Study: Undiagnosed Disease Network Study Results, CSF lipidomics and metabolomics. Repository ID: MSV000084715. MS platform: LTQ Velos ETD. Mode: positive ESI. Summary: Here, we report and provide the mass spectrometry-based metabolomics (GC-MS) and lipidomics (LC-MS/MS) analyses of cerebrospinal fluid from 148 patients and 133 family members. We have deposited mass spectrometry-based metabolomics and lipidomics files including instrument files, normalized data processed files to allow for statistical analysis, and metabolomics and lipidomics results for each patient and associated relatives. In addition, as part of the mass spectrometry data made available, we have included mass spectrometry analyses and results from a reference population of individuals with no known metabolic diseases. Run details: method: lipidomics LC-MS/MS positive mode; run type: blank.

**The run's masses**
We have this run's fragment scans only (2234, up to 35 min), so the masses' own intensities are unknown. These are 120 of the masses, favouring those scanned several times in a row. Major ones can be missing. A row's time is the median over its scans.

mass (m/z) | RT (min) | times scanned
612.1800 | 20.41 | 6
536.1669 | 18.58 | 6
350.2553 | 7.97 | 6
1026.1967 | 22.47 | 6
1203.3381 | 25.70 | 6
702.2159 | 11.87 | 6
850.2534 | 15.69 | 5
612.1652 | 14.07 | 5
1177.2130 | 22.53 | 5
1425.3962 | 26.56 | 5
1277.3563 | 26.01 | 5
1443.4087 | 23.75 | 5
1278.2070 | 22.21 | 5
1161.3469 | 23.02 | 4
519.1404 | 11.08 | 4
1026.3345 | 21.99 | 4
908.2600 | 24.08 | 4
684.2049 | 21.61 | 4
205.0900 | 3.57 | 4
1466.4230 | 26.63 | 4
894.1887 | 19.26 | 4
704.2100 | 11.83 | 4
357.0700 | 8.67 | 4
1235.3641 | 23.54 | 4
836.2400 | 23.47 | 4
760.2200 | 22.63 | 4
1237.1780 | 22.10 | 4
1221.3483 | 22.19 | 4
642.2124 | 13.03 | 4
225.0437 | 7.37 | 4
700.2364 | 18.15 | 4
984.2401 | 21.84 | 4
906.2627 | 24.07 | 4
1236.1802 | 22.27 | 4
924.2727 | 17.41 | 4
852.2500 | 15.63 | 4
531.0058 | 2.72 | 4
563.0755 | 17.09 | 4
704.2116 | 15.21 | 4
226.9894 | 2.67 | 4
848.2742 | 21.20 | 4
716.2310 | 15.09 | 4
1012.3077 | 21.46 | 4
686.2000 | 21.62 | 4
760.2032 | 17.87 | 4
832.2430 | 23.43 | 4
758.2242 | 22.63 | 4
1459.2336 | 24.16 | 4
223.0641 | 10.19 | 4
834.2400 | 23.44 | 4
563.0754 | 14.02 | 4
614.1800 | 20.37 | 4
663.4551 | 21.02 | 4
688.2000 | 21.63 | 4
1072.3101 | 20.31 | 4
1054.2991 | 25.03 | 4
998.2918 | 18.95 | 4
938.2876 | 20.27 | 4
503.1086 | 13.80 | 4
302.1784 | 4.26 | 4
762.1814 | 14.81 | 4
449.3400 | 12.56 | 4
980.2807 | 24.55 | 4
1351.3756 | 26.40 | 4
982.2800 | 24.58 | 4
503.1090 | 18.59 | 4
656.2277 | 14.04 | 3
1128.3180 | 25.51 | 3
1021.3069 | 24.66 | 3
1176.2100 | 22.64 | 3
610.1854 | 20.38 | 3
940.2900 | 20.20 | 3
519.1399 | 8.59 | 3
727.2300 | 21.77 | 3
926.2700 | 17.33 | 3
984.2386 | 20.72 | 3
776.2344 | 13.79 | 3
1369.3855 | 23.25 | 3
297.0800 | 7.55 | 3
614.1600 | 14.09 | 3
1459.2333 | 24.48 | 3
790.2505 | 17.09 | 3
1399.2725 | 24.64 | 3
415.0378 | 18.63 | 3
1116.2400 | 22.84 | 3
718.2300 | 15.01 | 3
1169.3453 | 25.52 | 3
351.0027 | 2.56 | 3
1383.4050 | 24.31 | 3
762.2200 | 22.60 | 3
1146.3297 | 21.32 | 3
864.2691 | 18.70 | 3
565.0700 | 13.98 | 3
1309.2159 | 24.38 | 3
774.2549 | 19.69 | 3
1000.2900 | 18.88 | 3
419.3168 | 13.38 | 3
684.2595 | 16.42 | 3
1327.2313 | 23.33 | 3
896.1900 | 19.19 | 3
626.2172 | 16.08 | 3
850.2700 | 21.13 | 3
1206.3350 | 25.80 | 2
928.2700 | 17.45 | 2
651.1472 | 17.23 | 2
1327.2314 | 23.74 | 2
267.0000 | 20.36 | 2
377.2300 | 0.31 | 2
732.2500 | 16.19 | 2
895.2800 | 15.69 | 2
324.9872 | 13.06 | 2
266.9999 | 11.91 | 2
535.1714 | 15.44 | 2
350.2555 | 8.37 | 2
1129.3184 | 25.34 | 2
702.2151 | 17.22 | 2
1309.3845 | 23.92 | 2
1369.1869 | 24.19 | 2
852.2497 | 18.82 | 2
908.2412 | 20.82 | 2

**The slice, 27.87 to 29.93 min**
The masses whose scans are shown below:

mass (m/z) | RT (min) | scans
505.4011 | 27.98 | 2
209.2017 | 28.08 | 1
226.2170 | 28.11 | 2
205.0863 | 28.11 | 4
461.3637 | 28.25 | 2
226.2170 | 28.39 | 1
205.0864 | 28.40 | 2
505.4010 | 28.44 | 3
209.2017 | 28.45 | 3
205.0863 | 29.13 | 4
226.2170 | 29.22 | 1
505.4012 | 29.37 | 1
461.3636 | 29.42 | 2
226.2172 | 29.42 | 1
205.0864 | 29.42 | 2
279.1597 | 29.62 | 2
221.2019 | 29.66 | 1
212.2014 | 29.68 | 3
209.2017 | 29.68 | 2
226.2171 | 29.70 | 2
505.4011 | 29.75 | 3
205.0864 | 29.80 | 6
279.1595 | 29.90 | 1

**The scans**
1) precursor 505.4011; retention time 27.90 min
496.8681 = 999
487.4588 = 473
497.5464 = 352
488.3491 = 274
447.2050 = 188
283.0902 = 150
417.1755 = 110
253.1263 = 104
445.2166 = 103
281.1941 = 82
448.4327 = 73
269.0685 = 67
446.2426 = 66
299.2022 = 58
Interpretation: Tentative composition C30H53N2O4+. This scan alone may not settle the call. Some main peaks are unassigned, so the spectrum may be mixed.

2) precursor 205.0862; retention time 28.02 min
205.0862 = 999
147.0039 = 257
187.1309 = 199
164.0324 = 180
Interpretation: Tentative composition C12H13O3+. This scan alone may not settle the call.

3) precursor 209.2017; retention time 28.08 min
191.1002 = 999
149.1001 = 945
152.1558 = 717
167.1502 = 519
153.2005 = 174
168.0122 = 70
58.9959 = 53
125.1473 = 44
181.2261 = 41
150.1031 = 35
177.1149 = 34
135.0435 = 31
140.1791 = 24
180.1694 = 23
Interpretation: The ion is C13H25N2+. This scan alone may not settle the call.

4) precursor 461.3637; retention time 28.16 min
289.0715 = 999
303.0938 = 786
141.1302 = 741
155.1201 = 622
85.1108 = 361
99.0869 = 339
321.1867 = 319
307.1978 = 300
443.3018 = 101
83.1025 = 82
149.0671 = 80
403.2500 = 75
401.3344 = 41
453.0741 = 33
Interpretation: Tentative composition C29H49O4+. Another ion of the same compound would help confirm this. Some main peaks are unassigned, so the spectrum may be mixed.

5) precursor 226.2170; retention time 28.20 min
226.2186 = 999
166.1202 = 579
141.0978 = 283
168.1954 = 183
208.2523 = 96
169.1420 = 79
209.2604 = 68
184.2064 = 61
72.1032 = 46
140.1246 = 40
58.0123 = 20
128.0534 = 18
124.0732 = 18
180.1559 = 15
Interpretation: Tentative composition C14H28NO+. This scan alone may not settle the call.

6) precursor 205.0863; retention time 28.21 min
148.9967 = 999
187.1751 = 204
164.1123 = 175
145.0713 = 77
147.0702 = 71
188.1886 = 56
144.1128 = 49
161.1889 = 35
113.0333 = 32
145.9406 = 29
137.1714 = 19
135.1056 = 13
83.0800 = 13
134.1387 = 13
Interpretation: Tentative composition C12H13O3+. This scan alone may not settle the call. Some main peaks are unassigned, so the spectrum may be mixed.

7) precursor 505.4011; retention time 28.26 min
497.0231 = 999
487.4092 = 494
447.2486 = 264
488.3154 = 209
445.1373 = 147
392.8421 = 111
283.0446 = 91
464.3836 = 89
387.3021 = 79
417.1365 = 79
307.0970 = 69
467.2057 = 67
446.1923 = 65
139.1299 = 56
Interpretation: Tentative composition C30H53N2O4+. This scan alone may not settle the call. Some main peaks are unassigned, so the spectrum may be mixed.

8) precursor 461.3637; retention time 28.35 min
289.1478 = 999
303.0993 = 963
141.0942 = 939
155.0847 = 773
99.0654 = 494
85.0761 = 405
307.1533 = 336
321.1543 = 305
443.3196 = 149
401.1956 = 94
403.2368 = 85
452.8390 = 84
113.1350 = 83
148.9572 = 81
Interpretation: Tentative composition C29H49O4+. This scan alone may not settle the call. Some main peaks are unassigned, so the spectrum may be mixed.

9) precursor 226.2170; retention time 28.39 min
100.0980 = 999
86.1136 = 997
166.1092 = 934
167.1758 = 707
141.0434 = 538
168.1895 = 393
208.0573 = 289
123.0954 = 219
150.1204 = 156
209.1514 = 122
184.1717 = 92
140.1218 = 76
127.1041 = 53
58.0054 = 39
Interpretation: Tentative composition C14H28NO+. This scan alone may not settle the call. Some main peaks are unassigned, so the spectrum may be mixed.

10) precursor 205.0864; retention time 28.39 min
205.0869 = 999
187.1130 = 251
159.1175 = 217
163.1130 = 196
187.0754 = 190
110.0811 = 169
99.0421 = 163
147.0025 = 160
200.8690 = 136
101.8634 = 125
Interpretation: The ion is C12H13O3+. This scan alone may not settle the call.

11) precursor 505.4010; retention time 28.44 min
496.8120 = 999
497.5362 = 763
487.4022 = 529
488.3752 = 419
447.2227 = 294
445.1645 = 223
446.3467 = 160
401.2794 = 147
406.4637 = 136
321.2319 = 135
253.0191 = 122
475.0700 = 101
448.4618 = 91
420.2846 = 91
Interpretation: Tentative composition C30H53N2O4+. This scan alone may not settle the call. Some main peaks are unassigned, so the spectrum may be mixed.

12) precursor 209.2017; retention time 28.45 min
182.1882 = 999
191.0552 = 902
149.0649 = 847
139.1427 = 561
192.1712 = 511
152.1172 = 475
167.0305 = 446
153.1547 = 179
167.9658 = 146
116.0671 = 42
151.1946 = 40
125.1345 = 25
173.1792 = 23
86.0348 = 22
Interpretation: The ion is C13H25N2+. This scan alone may not settle the call.

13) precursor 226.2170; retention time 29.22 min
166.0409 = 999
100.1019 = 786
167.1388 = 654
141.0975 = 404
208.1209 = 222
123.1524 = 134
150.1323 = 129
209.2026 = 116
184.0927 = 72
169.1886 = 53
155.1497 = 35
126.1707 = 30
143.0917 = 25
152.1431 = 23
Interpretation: Tentative composition C14H28NO+. This scan alone may not settle the call. Some main peaks are unassigned, so the spectrum may be mixed.

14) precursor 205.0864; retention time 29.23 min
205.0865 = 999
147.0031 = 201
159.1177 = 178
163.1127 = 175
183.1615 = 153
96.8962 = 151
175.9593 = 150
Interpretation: Tentative composition C12H13O3+. This scan alone may not settle the call.

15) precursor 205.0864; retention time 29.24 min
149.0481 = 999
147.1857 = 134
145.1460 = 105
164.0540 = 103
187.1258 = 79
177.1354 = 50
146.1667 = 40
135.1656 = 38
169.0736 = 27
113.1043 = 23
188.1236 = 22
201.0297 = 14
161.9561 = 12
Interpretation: Reads as siloxane background ion. This scan alone may not settle the call. Confidence 0.93.

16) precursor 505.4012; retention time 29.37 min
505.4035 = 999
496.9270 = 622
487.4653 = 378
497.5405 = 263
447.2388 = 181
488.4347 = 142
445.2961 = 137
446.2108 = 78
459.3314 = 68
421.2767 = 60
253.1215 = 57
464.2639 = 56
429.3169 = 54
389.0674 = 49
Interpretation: Tentative composition C30H53N2O4+. This scan alone may not settle the call. Some main peaks are unassigned, so the spectrum may be mixed.

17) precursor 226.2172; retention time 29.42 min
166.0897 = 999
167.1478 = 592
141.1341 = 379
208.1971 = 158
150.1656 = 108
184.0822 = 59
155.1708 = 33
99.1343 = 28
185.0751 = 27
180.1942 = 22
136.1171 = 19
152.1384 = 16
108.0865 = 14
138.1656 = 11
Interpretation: Tentative composition C14H28NO+. This scan alone may not settle the call. Some main peaks are unassigned, so the spectrum may be mixed.

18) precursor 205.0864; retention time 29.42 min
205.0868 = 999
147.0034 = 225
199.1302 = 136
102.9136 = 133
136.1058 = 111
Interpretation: Tentative composition C12H13O3+. This scan alone may not settle the call.

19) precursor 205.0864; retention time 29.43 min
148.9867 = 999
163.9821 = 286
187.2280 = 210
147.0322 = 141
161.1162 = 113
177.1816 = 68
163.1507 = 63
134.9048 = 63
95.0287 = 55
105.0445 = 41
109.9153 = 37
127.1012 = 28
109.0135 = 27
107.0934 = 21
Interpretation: Tentative composition C12H13O3+. This scan alone may not settle the call. Some main peaks are unassigned, so the spectrum may be mixed.

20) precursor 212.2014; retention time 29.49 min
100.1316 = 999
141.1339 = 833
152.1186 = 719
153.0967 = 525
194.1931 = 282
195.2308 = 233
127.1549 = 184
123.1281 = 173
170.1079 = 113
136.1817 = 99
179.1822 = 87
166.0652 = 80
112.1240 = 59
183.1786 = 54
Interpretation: Tentative composition C13H26NO+. Some main peaks are unassigned, so the spectrum may be mixed.

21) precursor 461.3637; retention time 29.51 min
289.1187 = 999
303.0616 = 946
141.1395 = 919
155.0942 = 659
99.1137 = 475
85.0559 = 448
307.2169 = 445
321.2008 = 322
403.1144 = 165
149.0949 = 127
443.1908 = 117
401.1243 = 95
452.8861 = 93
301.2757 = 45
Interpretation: Tentative composition C29H49O4+. This scan alone may not settle the call. Some main peaks are unassigned, so the spectrum may be mixed.

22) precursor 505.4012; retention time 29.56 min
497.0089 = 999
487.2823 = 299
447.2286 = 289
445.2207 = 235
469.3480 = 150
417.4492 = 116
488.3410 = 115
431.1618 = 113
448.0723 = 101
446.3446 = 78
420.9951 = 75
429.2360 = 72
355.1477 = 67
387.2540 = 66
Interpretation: Tentative composition C30H53N2O4+. This scan alone may not settle the call. Some main peaks are unassigned, so the spectrum may be mixed.

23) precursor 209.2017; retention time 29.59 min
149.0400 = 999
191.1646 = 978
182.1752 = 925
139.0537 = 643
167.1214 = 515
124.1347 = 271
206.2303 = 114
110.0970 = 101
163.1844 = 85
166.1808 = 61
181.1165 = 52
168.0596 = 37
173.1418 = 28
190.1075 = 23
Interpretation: The ion is C13H25N2+. This scan alone may not settle the call.

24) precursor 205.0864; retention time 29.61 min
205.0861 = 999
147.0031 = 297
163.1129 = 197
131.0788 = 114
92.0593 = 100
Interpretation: Tentative composition C12H13O3+. This scan alone may not settle the call.

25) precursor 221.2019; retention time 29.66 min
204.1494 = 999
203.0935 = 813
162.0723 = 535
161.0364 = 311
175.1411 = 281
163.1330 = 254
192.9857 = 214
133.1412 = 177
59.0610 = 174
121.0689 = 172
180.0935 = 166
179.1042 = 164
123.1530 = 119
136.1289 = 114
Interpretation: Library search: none. Formula: undetermined. Low-mass fragments fit 59.0610 C2H7N2+.

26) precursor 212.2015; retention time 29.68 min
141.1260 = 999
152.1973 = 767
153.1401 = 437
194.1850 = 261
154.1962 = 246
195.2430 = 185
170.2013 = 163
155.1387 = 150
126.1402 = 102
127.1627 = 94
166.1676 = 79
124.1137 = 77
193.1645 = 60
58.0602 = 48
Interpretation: Tentative composition C13H26NO+. This scan alone may not settle the call.

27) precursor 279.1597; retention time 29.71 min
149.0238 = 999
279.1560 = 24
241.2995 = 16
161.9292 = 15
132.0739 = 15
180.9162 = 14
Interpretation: C16H23O4+; most likely C16H22O4 as [M+H]+. No structure assigned. Confidence 0.76.
Peaks: 149.0238 C8H5O3+ (C8H18O lost)
Possible structures for C16H22O4 [M+H]+ (probability): Dibutyl phthalate, CCCCOC(=O)c1ccccc1C(=O)OCCCC (0.26) | Diisobutyl phthalate, CC(C)COC(=O)c1ccccc1C(=O)OCC(C)C (0.05) | Octyl hydrogen phthalate, CCCCCCCCOC(=O)c1ccccc1C(=O)O (0.05) | other (0.64)

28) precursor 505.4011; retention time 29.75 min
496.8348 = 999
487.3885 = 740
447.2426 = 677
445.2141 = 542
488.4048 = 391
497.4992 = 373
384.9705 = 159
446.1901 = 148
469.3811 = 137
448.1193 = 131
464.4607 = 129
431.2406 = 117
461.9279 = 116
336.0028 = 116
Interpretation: Tentative composition C30H53N2O4+. This scan alone may not settle the call.

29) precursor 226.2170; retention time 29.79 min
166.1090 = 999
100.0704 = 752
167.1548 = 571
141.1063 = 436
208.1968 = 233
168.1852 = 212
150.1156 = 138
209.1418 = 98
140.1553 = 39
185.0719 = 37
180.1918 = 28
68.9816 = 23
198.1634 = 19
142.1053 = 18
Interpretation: Tentative composition C14H28NO+. This scan alone may not settle the call. Some main peaks are unassigned, so the spectrum may be mixed.

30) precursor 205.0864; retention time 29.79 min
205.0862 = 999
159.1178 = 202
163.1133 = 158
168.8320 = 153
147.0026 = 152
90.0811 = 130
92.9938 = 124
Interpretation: Tentative composition C12H13O3+. This scan alone may not settle the call.

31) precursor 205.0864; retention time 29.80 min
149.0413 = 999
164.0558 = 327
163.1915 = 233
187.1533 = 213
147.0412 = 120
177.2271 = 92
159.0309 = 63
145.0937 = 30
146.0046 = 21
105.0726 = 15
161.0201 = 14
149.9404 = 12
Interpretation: The ion is C12H13O3+. This scan alone may not settle the call. Some main peaks are unassigned, so the spectrum may be mixed.

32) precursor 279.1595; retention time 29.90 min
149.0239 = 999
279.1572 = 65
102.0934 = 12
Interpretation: C16H23O4+; most likely C16H22O4 as [M+H]+. No structure assigned. This scan alone may not settle the call. Confidence 0.82.
Peaks: 149.0239 C8H5O3+ (C8H18O lost) | 279.1572 C16H23O4+ (precursor)
Possible structures for C16H22O4 [M+H]+ (probability): Dibutyl phthalate, CCCCOC(=O)c1ccccc1C(=O)OCCCC (0.31) | Diisobutyl phthalate, CC(C)COC(=O)c1ccccc1C(=O)OCC(C)C (0.06) | Octyl hydrogen phthalate, CCCCCCCCOC(=O)c1ccccc1C(=O)O (0.04) | other (0.59)

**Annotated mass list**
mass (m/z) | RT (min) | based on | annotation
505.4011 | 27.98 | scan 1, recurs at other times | tentatively C30H53N2O4+ (the spectrum may be mixed) (perhaps background, or a peak's tail)
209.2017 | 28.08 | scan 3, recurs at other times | probably C13H25N2+ (perhaps background, or a peak's tail)
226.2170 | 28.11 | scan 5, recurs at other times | tentatively C14H28NO+ (perhaps background, or a peak's tail)
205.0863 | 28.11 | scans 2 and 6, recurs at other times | tentatively C12H13O3+ (perhaps background, or a peak's tail)
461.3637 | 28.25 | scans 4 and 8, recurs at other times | tentatively C29H49O4+ (the spectrum may be mixed) (perhaps background, or a peak's tail)
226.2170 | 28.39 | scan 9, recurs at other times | tentatively C14H28NO+ (the spectrum may be mixed) (perhaps background, or a peak's tail)
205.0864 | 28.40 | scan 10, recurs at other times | probably C12H13O3+ (perhaps background, or a peak's tail)
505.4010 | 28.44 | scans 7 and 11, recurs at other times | tentatively C30H53N2O4+ (the spectrum may be mixed) (perhaps background, or a peak's tail)
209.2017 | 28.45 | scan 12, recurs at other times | probably C13H25N2+ (perhaps background, or a peak's tail)
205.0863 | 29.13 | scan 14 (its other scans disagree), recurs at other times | tentatively C12H13O3+ (perhaps background, or a peak's tail)
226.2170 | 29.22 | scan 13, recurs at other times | tentatively C14H28NO+ (the spectrum may be mixed) (perhaps background, or a peak's tail)
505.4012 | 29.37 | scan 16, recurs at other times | tentatively C30H53N2O4+ (the spectrum may be mixed) (perhaps background, or a peak's tail)
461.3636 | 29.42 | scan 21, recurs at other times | tentatively C29H49O4+ (the spectrum may be mixed) (perhaps background, or a peak's tail)
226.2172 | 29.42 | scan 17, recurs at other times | tentatively C14H28NO+ (the spectrum may be mixed) (perhaps background, or a peak's tail)
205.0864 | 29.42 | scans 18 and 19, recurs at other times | tentatively C12H13O3+ (perhaps background, or a peak's tail)
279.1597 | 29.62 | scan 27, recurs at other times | probably C16H22O4 [M+H]+ (perhaps background, or a peak's tail)
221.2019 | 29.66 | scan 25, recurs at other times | no label (perhaps background, or a peak's tail)
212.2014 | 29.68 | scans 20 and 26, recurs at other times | tentatively C13H26NO+ (the spectrum may be mixed) (perhaps background, or a peak's tail)
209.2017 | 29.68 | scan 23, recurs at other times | probably C13H25N2+ (perhaps background, or a peak's tail)
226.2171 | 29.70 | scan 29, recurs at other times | tentatively C14H28NO+ (the spectrum may be mixed) (perhaps background, or a peak's tail)
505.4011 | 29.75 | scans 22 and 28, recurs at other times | tentatively C30H53N2O4+ (the spectrum may be mixed) (perhaps background, or a peak's tail)
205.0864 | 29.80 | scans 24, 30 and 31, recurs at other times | tentatively C12H13O3+ (perhaps background, or a peak's tail)
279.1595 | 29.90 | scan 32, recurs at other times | probably C16H22O4 [M+H]+ (perhaps background, or a peak's tail)